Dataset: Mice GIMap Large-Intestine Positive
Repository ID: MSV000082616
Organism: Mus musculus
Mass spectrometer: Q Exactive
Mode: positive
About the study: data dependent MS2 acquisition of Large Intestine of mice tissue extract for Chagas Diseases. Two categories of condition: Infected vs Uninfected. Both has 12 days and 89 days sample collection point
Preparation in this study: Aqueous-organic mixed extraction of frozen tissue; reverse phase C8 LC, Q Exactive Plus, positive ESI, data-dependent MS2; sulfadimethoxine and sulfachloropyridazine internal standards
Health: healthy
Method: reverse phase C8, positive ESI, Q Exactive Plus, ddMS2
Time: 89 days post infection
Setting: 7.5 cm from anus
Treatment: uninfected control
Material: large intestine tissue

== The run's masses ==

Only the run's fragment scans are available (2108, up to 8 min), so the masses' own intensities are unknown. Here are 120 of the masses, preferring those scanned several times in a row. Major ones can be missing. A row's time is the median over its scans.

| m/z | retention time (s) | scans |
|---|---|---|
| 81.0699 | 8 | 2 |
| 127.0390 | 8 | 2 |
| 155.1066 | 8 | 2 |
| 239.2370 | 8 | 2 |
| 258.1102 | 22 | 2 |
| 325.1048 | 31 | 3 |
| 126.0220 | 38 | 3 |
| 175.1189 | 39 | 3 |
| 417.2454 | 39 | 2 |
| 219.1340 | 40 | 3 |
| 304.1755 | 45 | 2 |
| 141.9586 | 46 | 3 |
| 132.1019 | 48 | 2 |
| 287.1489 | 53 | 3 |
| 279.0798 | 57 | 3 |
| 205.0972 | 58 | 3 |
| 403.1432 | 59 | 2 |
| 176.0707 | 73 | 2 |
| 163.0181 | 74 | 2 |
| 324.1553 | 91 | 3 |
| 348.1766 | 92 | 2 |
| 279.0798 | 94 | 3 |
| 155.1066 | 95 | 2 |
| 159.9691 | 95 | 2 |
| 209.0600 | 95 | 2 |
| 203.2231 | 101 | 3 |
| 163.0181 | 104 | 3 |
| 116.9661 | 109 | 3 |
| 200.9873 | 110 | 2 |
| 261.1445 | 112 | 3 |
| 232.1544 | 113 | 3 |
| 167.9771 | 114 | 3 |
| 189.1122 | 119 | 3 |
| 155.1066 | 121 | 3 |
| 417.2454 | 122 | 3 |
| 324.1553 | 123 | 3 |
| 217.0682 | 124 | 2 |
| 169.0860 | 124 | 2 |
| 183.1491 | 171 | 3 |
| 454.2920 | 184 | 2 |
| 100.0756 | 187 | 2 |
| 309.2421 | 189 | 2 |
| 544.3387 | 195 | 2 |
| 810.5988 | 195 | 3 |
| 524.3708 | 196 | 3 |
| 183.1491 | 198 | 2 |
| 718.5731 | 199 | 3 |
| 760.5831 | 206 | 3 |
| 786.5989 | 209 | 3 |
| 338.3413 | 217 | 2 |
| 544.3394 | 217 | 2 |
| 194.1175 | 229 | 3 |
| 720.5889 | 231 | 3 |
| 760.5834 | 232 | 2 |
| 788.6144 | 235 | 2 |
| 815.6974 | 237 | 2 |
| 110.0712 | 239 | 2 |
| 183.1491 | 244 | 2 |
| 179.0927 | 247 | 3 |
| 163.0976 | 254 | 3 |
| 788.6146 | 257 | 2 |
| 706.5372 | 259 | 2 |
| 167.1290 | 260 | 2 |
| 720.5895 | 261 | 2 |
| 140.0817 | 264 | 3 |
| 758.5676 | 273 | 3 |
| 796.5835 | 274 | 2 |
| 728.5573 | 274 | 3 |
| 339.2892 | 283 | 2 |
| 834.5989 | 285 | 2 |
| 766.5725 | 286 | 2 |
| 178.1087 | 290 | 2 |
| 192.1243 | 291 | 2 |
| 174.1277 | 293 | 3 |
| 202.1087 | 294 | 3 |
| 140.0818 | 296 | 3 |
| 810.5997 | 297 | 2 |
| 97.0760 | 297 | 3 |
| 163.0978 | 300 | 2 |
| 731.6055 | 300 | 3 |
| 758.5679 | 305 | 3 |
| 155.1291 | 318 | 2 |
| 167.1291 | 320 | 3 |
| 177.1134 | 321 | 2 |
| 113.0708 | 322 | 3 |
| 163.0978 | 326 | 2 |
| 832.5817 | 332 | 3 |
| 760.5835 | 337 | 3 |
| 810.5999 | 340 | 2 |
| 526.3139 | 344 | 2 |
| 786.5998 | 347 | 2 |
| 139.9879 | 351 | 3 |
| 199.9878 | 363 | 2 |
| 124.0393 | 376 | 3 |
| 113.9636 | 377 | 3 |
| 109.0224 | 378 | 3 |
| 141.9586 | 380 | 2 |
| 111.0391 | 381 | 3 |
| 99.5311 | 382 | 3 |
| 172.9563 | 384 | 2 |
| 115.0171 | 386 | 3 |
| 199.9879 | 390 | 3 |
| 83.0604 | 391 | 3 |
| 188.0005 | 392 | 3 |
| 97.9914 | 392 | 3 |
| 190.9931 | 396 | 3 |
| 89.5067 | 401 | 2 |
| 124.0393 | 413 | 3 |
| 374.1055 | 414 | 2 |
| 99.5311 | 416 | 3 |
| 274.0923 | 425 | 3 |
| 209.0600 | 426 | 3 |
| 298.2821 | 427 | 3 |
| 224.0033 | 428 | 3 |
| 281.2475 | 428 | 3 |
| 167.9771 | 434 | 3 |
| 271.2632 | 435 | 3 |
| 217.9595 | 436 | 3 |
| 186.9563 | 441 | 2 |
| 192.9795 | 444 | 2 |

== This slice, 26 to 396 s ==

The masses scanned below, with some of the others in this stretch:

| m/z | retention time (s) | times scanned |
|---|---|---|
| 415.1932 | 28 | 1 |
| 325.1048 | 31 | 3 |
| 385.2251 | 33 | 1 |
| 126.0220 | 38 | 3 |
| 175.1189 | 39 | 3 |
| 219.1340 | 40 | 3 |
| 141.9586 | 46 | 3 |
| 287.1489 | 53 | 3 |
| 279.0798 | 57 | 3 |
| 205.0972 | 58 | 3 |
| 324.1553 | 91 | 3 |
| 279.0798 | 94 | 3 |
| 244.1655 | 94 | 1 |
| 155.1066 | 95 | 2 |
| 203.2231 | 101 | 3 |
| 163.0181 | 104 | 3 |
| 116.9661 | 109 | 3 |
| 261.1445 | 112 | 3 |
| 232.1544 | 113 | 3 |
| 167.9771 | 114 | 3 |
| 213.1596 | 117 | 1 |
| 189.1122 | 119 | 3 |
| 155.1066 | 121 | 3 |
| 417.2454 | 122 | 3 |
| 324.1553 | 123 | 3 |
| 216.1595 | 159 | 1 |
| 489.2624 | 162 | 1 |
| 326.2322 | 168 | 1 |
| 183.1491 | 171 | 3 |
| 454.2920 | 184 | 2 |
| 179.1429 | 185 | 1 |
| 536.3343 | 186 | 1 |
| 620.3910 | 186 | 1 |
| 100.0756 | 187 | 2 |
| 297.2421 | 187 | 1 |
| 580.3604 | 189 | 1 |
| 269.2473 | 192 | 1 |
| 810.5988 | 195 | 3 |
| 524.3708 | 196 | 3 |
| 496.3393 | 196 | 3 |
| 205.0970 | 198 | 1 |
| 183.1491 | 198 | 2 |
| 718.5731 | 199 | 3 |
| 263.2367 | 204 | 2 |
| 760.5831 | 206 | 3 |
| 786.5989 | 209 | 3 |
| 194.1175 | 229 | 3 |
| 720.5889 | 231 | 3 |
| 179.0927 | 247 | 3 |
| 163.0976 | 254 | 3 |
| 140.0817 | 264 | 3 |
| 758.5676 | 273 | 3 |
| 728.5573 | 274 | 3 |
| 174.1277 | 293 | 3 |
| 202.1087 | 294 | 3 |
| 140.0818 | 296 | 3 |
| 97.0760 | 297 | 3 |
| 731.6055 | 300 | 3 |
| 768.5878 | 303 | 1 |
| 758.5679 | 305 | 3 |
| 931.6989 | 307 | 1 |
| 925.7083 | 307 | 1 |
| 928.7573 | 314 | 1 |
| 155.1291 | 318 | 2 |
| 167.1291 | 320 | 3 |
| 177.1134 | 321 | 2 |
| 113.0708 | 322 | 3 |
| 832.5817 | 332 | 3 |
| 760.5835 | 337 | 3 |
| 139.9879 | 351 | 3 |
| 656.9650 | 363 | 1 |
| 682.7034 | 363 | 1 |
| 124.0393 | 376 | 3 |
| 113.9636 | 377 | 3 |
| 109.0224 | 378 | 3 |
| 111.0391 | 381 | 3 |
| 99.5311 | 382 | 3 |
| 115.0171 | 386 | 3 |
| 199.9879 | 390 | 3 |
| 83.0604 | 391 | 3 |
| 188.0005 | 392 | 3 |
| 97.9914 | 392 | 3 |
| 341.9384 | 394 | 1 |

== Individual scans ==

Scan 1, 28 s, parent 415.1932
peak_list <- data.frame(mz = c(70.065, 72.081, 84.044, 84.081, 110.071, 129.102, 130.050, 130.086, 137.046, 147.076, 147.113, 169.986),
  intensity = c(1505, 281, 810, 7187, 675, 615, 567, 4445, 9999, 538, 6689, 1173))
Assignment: Small ions: 147.113 C6H15N2O2+, 137.046 C5H5N4O+, 130.086 C6H12NO2+, 84.081 C5H10N+, 70.065 C4H8N+. Often a marker: 84.081 (lysine or pipecolate immonium), 70.065 (proline immonium); isomers are possible. Formula candidates: C16H27N6O7+, score 0.32.

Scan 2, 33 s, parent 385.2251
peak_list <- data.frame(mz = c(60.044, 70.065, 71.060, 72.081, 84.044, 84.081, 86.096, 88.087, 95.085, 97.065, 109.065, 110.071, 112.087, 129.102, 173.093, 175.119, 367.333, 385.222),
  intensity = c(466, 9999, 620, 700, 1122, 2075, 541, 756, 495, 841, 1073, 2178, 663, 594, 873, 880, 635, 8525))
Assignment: Small ions: 110.071 C5H8N3+, 109.065 C7H9O+, 84.081 C5H10N+, 84.044 C4H6NO+, 70.065 C4H8N+. Often a marker: 110.071 (histidine immonium), 84.081 (lysine or pipecolate immonium), 70.065 (proline immonium); isomers are possible.

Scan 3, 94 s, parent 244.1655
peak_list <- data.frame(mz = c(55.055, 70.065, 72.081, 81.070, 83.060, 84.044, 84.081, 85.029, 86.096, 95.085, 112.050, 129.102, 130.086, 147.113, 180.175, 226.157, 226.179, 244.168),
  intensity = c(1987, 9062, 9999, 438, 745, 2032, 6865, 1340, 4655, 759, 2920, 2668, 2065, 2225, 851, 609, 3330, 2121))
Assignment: Likely formula C11H21N3O3 ([M+H]+, ion C11H22N3O3+). Likely class: Carboxylic acids and derivatives.

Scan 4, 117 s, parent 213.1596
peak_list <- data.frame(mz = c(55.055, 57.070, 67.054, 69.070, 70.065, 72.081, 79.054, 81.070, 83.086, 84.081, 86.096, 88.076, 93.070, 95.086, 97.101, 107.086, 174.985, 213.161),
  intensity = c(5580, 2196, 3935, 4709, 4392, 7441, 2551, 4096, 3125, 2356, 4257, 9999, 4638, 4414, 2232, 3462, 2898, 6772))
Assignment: Fragment formulas: 88.076 C4H10NO+, 72.081 C4H10N+, 69.070 C5H9+, 55.055 C4H7+. The ion is C11H21N2O2+.

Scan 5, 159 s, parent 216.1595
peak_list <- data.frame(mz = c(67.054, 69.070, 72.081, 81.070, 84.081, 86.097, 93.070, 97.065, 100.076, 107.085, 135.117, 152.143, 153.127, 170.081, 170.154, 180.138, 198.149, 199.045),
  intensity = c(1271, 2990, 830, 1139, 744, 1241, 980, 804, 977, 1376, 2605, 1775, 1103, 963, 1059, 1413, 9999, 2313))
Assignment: Likely formula C11H21NO3 ([M+H]+, ion C11H22NO3+).

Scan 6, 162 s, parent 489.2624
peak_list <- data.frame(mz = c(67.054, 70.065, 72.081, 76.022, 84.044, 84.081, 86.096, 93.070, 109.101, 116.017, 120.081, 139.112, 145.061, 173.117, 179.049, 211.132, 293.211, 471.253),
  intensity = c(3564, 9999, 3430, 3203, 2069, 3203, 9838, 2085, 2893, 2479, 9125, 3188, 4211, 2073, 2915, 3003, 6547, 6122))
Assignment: Best ion formula, uncertain: C23H41N2O7S+. Another ion of the same compound would help confirm this.

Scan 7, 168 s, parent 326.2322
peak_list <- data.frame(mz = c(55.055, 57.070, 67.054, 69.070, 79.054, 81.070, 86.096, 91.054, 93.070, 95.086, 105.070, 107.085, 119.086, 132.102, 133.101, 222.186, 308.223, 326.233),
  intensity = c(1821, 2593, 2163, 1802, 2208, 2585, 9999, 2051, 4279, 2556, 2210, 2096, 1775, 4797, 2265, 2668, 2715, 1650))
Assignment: Fragments: 132.102 C6H14NO2+, 93.070 C7H9+, 86.096 C5H12N+. The ion is C18H32NO4+. Likely class: Carboxylic acids and derivatives.
Chance of each structure for C18H31NO4 [M+H]+: N-<9,10-dihydrojasmonoyl>-(S)-isoleucine, CCCCCC1C(=O)CCC1CC(=O)NC(C(=O)O)C(C)CC: 21%; other: 79%

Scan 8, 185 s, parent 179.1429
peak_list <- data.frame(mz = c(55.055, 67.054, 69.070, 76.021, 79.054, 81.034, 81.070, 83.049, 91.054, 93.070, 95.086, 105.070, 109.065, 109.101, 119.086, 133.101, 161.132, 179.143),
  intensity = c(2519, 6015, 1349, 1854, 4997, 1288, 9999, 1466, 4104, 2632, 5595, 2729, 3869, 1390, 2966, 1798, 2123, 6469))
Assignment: The ion is C12H19O+.

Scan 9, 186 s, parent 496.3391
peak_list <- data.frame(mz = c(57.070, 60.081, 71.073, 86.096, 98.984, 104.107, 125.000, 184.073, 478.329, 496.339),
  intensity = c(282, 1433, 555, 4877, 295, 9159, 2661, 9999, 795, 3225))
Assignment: Assigned ions: 184.073 C5H15NO4P+, 104.107 C5H14NO+, 86.096 C5H12N+. Fragments are those of a lysophosphatidylcholine. Mass fits LPC 16:0, C24H50NO7P, as [M+H]+.

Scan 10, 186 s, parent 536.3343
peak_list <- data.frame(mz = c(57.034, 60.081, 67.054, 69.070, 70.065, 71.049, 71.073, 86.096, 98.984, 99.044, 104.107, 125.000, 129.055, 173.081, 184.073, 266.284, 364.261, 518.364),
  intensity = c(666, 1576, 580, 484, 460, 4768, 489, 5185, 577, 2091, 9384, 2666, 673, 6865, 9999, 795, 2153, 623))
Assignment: Assigned ions: 184.073 C5H15NO4P+, 104.107 C5H14NO+, 86.096 C5H12N+. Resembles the [M]+ spectrum of LPC 18:1 (m/z 522.3554); the precursor differs by +O -H2. 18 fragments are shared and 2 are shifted. That gives C26H51NO8P+. Treat the relationship as a lead only.

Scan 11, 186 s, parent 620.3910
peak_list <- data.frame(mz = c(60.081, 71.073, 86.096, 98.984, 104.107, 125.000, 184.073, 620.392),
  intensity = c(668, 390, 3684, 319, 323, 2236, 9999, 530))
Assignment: The ion is C31H59NO9P+. Likely class: Glycerophospholipids.

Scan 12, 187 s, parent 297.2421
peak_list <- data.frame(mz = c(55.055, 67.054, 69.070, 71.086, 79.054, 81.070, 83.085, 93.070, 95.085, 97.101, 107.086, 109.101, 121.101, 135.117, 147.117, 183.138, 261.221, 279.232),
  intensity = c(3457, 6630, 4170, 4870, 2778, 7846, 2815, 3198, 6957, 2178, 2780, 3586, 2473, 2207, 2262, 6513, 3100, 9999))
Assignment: The ion is C18H33O3+.

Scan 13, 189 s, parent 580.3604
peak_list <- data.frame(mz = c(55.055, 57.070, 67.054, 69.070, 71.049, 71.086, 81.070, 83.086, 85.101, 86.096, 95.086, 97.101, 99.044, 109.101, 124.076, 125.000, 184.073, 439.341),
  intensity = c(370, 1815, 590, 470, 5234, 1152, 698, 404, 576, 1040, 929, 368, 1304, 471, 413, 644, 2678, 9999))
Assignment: The ion is C28H55NO9P+.

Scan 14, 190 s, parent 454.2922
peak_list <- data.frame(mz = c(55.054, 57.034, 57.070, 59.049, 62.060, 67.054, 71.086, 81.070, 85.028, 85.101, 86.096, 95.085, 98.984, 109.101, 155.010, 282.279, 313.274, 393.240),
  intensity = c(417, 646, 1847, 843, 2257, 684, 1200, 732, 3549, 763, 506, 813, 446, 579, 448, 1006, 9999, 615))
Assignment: Assigned ions: 313.274 C19H37O3+, 85.028 C4H5O2+. Level 3: LPE 16:0 | C21H44NO7P | [M+H]+.

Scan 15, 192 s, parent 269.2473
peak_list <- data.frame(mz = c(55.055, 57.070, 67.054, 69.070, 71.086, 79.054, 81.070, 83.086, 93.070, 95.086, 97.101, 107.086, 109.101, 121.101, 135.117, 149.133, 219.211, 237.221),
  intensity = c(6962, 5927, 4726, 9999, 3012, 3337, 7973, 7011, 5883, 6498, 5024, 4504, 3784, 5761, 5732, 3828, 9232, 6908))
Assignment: The ion is C17H33O2+. Likely class: Fatty Acyls.
Chance of each structure for C17H34O3 [M+H-H2O]+: methyl 7-hydroxyhexadecanoate, CCCCCCCCCC(O)CCCCCC(=O)OC: 7%; methyl 10-hydroxyhexadecanoate, CCCCCCC(O)CCCCCCCCC(=O)OC: 7%; methyl 8-hydroxyhexadecanoate, CCCCCCCCC(O)CCCCCCC(=O)OC: 6%; methyl 6-hydroxyhexadecanoate, CCCCCCCCCCC(O)CCCCC(=O)OC: 5%; methyl 9-hydroxyhexadecanoate, CCCCCCCC(O)CCCCCCCC(=O)OC: 3%; other: 72%

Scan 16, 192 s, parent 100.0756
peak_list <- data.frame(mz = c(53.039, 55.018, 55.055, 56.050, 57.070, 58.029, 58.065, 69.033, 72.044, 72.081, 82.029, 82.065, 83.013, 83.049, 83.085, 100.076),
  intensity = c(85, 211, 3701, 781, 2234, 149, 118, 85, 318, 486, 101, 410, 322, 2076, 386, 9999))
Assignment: The ion is C5H10NO+.

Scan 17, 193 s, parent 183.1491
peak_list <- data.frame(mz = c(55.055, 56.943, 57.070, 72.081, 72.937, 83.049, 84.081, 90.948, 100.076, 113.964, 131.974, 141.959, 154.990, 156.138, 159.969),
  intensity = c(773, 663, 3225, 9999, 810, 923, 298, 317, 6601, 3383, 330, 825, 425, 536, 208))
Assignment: The ion is C10H19N2O+.

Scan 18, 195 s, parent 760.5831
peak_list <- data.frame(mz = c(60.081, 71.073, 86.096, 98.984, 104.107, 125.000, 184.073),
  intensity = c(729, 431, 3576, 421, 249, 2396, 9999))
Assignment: [M+H]+ of PC 34:1, C42H82NO8P (rule-based lipid annotation).

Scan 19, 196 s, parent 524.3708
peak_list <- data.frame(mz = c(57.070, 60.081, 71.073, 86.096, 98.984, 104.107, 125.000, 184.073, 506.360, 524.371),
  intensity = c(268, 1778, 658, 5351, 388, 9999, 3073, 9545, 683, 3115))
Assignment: Peaks explained: 184.073 C5H15NO4P+, 104.107 C5H14NO+, 86.096 C5H12N+. Level 3: LPC 18:0 | C26H54NO7P | [M+H]+.

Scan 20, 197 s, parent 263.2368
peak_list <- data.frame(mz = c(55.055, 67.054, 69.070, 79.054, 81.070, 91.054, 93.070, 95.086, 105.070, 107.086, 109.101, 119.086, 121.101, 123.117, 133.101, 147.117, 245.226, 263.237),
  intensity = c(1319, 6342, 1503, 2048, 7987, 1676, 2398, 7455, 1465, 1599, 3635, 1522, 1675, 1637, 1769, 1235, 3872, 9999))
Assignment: The ion is C18H31O+. Likely class: Fatty Acyls.

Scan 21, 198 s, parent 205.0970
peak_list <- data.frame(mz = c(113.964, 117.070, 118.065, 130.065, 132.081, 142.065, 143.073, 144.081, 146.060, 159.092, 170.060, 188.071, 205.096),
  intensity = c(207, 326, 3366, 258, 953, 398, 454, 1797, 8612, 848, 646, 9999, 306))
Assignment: Assigned product ions: 188.071 C11H10NO2+, 159.092 C10H11N2+, 146.060 C9H8NO+, 144.081 C10H10N+, 132.081 C9H10N+, 118.065 C8H8N+. Putatively Tryptophan (C11H12N2O2, [M+H]+): c1ccc2[nH]cc(CC(N)C(=O)O)c2c1. Belongs to Organoheterocyclic compounds / Indoles and derivatives.

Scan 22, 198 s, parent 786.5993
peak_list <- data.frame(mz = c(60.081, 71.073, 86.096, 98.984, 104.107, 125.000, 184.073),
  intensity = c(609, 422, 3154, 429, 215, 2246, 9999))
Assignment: Fragments: 184.073 C5H15NO4P+, 86.096 C5H12N+. Fragments are those of a phosphatidylcholine. Mass fits PC 36:2, C44H84NO8P, as [M+H]+. Only the total of carbons and double bonds is known.

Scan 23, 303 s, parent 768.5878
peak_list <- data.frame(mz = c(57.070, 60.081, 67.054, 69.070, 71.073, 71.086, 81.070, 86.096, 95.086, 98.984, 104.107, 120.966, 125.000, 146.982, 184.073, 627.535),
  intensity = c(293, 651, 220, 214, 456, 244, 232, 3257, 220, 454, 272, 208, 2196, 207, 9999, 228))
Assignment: Best ion formula, uncertain: C44H83NO7P+. Likely class: Glycerophospholipids.

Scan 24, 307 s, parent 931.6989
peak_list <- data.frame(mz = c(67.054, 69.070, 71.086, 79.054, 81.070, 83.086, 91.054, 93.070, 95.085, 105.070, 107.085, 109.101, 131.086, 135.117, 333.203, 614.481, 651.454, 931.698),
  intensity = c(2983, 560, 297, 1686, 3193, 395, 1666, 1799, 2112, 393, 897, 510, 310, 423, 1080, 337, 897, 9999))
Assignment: Best ion formula, uncertain: C57H96NaO8+.

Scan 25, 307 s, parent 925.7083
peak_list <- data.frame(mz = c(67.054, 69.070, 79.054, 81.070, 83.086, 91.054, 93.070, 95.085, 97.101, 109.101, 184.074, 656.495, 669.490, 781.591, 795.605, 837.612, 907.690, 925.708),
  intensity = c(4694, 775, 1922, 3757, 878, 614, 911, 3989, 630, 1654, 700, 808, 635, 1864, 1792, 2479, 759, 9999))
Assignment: Small ions: 109.101 C8H13+, 95.085 C7H11+, 81.070 C6H9+, 79.054 C6H7+, 67.054 C5H7+.

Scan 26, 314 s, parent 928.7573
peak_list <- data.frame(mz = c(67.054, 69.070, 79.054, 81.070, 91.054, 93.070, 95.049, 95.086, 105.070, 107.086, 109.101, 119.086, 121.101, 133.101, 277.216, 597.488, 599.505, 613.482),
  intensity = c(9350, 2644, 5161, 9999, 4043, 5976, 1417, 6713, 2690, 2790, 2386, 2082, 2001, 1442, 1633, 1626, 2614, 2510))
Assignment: Assigned ions: 81.070 C6H9+, 67.054 C5H7+. Best ion formula, uncertain: C57H102NO8+.

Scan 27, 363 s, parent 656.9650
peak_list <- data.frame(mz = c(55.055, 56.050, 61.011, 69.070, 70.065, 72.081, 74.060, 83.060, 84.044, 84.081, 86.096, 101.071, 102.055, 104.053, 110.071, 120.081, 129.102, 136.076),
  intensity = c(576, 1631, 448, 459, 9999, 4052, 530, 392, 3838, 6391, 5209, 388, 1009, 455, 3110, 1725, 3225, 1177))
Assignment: Small ions: 86.096 C5H12N+, 84.081 C5H10N+, 84.044 C4H6NO+, 72.081 C4H10N+, 70.065 C4H8N+. Often a marker: 86.096 (leucine or isoleucine immonium), 84.081 (lysine or pipecolate immonium), 84.044 (glutamate or glutamine fragment); isomers are possible.

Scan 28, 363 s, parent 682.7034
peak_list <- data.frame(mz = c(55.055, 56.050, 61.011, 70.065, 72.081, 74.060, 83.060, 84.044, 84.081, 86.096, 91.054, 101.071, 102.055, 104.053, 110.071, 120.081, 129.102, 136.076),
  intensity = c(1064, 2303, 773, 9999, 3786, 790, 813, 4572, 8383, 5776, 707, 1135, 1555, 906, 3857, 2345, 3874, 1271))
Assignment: Small ions: 129.102 C6H13N2O+, 86.096 C5H12N+, 84.081 C5H10N+, 84.044 C4H6NO+, 70.065 C4H8N+. Often a marker: 86.096 (leucine or isoleucine immonium), 84.081 (lysine or pipecolate immonium), 84.044 (glutamate or glutamine fragment); isomers are possible.

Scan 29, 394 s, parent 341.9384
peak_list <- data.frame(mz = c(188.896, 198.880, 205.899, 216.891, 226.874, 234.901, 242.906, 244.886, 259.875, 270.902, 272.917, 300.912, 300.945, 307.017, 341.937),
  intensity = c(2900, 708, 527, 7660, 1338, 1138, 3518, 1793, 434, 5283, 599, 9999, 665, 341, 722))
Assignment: Likely inorganic or metal-containing ion.

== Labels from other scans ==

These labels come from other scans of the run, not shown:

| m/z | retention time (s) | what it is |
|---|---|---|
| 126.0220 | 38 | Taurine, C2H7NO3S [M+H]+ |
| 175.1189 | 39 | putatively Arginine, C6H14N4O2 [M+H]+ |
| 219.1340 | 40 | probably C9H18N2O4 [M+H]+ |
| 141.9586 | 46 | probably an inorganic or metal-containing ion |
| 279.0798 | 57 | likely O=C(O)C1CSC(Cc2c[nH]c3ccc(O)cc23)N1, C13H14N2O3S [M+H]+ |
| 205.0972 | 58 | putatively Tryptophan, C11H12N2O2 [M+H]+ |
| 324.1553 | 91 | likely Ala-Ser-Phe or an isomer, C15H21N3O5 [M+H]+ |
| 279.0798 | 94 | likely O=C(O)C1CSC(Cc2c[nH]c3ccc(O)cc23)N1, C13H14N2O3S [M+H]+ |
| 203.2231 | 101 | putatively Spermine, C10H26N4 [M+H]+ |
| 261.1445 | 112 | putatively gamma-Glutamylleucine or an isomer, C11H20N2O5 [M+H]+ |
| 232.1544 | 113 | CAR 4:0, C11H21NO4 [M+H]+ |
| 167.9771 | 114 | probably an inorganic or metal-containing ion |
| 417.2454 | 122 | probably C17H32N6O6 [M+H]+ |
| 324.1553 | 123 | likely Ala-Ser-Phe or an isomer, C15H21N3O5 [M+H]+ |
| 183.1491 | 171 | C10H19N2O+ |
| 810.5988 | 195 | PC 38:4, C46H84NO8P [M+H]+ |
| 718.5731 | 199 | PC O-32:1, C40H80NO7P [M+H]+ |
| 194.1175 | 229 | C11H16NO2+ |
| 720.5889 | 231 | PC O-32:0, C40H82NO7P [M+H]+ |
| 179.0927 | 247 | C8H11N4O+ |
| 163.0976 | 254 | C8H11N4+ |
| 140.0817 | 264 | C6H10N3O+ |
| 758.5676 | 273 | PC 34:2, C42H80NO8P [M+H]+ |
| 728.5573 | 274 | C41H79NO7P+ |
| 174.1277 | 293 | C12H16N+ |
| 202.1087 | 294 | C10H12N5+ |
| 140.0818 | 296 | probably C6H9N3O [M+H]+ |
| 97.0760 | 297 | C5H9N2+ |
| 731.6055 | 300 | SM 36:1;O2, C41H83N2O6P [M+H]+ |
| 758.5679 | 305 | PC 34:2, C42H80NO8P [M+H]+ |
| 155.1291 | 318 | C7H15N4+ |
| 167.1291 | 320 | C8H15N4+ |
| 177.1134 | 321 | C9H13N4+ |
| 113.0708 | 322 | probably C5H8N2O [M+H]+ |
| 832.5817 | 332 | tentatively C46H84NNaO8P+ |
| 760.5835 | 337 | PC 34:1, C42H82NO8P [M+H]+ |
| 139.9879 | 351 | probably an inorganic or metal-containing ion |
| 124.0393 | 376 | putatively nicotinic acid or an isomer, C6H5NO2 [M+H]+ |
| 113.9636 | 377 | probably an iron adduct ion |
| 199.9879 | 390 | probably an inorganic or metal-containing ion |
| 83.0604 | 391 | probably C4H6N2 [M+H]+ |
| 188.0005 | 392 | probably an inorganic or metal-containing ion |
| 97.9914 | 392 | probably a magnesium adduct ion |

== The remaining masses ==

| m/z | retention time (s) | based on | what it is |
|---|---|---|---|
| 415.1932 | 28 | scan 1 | unknown |
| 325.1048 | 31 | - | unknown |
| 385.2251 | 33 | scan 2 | unknown |
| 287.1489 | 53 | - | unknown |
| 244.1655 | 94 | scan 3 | probably C11H21N3O3 [M+H]+ |
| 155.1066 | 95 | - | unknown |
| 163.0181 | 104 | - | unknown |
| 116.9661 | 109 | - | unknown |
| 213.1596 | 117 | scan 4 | C11H21N2O2+ |
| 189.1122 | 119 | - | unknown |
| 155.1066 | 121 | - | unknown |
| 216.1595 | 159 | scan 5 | probably C11H21NO3 [M+H]+ |
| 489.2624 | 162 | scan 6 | tentatively C23H41N2O7S+ |
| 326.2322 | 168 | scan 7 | C18H32NO4+ |
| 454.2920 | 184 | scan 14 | LPE 16:0, C21H44NO7P [M+H]+ |
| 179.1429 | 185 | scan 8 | C12H19O+ |
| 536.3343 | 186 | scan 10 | C26H51NO8P+ |
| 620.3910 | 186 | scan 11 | C31H59NO9P+ |
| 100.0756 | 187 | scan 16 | C5H10NO+ |
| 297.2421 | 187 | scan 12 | C18H33O3+ |
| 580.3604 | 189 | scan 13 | C28H55NO9P+ |
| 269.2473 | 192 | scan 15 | C17H33O2+ |
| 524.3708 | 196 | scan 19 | LPC 18:0, C26H54NO7P [M+H]+ |
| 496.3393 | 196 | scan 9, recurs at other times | LPC 16:0, C24H50NO7P [M+H]+ (perhaps background, or a peak's tail) |
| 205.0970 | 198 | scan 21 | putatively Tryptophan, C11H12N2O2 [M+H]+ |
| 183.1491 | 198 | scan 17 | C10H19N2O+ |
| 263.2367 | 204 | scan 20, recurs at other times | C18H31O+ (perhaps background, or a peak's tail) |
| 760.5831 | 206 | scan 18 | PC 34:1, C42H82NO8P [M+H]+ |
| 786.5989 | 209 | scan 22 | PC 36:2, C44H84NO8P [M+H]+ |
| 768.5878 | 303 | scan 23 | tentatively C44H83NO7P+ |
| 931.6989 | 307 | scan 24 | tentatively C57H96NaO8+ |
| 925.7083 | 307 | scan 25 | unknown |
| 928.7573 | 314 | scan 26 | tentatively C57H102NO8+ |
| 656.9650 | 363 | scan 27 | unknown |
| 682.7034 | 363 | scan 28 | unknown |
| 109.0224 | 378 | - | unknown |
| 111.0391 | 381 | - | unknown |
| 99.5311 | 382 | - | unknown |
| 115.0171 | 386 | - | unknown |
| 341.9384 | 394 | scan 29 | probably an inorganic or metal-containing ion |